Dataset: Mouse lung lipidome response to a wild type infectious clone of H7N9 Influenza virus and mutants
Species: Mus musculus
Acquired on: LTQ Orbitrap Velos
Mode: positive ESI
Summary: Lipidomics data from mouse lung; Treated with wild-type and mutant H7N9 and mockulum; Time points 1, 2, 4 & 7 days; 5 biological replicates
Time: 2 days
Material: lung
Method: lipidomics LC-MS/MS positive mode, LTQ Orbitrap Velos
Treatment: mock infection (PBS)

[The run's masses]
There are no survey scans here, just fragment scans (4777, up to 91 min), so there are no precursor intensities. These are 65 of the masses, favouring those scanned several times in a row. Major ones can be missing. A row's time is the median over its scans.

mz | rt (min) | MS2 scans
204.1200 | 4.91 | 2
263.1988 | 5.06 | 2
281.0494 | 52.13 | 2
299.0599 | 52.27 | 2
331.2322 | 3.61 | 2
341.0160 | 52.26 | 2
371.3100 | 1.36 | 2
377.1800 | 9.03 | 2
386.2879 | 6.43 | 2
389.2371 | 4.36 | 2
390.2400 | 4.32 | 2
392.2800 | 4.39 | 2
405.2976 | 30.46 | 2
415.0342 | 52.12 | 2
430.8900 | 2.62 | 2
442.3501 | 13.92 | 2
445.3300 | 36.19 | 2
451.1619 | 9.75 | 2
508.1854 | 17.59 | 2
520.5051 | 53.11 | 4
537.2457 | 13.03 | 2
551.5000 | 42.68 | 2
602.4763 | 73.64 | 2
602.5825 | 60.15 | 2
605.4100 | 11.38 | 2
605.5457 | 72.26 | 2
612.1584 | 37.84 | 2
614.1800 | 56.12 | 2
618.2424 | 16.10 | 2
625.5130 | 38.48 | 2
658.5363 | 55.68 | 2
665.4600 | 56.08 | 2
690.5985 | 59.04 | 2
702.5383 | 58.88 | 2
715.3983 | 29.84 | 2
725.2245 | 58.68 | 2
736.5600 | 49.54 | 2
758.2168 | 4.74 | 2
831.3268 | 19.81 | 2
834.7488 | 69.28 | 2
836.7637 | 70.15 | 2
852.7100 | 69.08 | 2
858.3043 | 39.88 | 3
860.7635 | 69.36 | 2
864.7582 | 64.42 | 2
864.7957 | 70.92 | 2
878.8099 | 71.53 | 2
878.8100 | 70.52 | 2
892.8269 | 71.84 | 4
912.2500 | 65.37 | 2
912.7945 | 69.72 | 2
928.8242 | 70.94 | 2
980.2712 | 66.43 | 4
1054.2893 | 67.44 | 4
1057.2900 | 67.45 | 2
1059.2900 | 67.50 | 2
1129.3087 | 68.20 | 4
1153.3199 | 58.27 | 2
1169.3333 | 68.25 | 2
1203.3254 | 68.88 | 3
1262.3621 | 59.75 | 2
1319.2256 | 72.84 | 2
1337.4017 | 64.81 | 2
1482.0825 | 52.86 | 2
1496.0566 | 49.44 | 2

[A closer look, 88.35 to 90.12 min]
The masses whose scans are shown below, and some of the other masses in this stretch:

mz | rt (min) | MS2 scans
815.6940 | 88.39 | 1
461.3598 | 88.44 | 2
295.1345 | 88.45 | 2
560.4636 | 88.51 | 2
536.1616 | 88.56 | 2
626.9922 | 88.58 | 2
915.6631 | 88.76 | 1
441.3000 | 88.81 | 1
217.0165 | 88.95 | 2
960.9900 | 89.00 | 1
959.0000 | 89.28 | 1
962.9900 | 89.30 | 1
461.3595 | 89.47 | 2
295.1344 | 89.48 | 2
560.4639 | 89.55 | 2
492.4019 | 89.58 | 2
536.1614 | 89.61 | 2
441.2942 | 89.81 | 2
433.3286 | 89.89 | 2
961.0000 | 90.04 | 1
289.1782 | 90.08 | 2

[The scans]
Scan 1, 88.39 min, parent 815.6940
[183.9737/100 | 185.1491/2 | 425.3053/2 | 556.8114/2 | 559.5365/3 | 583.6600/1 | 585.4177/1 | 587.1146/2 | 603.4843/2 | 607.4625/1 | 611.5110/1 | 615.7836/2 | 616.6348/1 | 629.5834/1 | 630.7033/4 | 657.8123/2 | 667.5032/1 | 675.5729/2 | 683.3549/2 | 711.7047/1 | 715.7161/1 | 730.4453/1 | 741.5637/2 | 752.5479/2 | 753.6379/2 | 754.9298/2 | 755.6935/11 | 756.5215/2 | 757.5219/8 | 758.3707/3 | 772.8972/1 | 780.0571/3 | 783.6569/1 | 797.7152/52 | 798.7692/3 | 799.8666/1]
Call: The ion is C47H96N2O6P+.

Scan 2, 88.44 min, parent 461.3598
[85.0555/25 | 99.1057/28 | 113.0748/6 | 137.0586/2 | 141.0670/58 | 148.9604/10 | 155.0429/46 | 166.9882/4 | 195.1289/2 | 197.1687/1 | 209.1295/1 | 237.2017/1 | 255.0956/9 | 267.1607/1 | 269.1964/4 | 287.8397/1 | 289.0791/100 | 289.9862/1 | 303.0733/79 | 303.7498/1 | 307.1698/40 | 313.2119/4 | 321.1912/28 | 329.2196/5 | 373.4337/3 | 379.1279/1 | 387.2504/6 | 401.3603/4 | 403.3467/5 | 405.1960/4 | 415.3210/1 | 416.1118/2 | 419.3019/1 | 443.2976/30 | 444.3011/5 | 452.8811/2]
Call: Best ion formula, uncertain: C29H49O4+. This scan alone may not settle the call. Much of the strong signal is not assigned to this ion.

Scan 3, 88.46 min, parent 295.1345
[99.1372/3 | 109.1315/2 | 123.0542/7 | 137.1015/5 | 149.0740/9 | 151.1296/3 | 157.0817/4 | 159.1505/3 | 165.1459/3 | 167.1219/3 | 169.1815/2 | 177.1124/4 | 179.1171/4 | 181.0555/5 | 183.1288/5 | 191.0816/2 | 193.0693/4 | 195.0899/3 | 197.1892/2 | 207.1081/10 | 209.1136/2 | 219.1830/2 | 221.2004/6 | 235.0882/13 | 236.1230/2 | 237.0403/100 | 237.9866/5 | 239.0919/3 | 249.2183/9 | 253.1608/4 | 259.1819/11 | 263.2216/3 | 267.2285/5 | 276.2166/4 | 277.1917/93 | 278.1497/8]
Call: Reads as siloxane background ion. This scan alone may not settle the call. Estimated probability 0.93.

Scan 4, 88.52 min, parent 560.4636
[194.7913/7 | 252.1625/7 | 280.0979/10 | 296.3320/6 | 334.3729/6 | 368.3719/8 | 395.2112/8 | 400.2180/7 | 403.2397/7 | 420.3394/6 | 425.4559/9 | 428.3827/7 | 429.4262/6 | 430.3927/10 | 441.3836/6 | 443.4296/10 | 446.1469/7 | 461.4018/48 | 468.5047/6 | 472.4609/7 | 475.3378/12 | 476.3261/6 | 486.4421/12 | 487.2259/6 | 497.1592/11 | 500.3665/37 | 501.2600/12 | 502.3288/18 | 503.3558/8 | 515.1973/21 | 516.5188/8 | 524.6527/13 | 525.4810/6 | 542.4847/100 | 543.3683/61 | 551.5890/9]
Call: Best ion formula, uncertain: C35H62NO4+. This scan alone may not settle the call.

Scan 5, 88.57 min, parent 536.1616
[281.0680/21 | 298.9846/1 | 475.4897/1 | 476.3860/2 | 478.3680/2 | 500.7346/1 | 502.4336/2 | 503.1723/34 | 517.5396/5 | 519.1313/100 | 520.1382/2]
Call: Reads as siloxane background ion. This scan alone may not settle the call. Estimated probability 0.93.

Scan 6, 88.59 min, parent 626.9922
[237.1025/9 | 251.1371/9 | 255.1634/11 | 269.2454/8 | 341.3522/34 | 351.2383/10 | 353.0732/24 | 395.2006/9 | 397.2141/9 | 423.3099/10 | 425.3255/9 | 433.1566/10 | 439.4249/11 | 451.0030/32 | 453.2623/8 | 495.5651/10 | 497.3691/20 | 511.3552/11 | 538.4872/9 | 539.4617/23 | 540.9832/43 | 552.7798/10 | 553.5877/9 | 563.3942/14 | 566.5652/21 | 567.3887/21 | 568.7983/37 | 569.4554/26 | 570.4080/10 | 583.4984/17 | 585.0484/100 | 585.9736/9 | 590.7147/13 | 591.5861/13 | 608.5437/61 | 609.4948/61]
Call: Reads as inorganic or metal-containing ion. This scan alone may not settle the call. Estimated probability 0.78.

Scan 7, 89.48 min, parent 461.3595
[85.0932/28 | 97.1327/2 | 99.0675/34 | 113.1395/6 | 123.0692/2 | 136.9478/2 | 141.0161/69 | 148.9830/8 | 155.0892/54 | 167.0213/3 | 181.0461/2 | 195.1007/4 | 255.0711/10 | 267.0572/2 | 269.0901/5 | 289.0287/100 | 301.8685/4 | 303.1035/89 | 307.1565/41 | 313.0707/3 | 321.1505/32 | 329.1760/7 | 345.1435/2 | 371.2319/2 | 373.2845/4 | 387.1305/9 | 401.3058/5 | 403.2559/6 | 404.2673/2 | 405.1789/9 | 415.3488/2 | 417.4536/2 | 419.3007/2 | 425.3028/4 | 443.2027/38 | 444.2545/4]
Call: The ion is C29H49O4+. This scan alone may not settle the call. Much of the strong signal is not assigned to this ion.

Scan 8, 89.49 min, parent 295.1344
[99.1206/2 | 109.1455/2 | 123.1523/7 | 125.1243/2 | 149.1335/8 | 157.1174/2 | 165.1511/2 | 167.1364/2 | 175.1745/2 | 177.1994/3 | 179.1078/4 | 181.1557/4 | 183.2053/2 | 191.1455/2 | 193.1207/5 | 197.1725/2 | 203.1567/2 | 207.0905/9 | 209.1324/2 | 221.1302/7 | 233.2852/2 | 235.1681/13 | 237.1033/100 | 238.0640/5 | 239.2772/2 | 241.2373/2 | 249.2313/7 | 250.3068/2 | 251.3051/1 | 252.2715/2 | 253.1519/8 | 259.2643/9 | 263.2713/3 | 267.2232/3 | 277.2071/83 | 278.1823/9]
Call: Reads as siloxane background ion. This scan alone may not settle the call. Estimated probability 0.93.

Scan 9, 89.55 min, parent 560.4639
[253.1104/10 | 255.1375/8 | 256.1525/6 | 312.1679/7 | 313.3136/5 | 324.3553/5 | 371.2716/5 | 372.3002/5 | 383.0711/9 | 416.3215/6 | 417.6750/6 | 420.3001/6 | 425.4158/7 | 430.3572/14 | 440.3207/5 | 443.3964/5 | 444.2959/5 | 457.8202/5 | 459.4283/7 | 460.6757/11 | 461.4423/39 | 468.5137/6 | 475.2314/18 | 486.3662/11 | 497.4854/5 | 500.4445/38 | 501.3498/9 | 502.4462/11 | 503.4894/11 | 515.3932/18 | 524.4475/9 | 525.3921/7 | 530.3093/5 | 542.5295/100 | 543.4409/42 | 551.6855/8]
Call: Best ion formula, uncertain: C35H62NO4+. This scan alone may not settle the call.

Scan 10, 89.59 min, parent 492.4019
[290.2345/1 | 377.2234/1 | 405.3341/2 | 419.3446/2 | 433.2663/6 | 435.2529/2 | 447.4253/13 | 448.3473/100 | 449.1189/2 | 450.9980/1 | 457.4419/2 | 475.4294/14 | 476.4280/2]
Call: Best ion formula, uncertain: C30H54NO4+. This scan alone may not settle the call. Much of the strong signal is not assigned to this ion.

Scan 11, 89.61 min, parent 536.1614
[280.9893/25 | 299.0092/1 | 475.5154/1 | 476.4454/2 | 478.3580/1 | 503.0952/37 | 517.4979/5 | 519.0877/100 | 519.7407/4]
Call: Reads as siloxane background ion. This scan alone may not settle the call. Estimated probability 0.93.

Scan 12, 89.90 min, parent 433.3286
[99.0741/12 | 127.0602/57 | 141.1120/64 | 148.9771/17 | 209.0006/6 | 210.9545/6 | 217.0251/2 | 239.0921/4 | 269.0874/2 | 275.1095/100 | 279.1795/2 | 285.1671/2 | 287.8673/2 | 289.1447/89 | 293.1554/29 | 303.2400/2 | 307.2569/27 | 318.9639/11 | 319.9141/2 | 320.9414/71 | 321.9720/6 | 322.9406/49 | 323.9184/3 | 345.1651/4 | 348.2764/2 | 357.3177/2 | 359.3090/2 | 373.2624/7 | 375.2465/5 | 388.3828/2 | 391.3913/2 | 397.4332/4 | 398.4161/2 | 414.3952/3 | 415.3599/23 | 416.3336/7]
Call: Best ion formula, uncertain: C27H45O4+. This scan alone may not settle the call. Much of the strong signal is not assigned to this ion.

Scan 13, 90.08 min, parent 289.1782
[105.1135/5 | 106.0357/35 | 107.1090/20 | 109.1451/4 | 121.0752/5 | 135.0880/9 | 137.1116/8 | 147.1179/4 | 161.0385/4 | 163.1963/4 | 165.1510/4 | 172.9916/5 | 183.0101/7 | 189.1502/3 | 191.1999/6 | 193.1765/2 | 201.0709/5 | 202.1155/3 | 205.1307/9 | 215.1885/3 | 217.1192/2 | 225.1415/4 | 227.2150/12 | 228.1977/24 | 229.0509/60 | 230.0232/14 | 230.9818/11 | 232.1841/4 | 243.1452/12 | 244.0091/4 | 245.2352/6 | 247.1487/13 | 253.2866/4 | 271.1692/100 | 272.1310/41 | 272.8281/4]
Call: Best ion formula, uncertain: C18H25O3+. Much of the strong signal is not assigned to this ion.

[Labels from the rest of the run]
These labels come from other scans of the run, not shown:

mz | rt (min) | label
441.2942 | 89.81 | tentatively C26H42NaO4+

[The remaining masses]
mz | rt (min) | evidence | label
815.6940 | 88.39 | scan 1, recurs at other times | probably C47H96N2O6P+ (perhaps background, or a peak's tail)
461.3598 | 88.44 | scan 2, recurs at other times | tentatively C29H49O4+ (the spectrum may be mixed) (perhaps background, or a peak's tail)
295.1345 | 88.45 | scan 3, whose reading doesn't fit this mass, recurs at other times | unlabelled (perhaps background, or a peak's tail)
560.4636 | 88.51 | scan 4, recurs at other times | tentatively C35H62NO4+ (perhaps background, or a peak's tail)
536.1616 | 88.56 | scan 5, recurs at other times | probably a siloxane background ion (perhaps background, or a peak's tail)
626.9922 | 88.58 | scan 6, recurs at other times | probably an inorganic or metal-containing ion (perhaps background, or a peak's tail)
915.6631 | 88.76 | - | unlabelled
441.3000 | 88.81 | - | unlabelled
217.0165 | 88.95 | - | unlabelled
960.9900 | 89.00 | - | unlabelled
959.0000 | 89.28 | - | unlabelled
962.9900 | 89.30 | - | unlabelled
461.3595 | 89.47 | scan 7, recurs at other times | probably C29H49O4+ (the spectrum may be mixed) (perhaps background, or a peak's tail)
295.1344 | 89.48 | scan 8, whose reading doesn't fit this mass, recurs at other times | unlabelled (perhaps background, or a peak's tail)
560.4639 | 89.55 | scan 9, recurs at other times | tentatively C35H62NO4+ (perhaps background, or a peak's tail)
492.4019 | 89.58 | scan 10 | tentatively C30H54NO4+ (the spectrum may be mixed)
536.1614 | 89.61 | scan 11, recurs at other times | probably a siloxane background ion (perhaps background, or a peak's tail)
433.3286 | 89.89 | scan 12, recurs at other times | tentatively C27H45O4+ (the spectrum may be mixed) (perhaps background, or a peak's tail)
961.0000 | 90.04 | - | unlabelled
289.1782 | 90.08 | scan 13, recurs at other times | tentatively C18H25O3+ (the spectrum may be mixed) (perhaps background, or a peak's tail)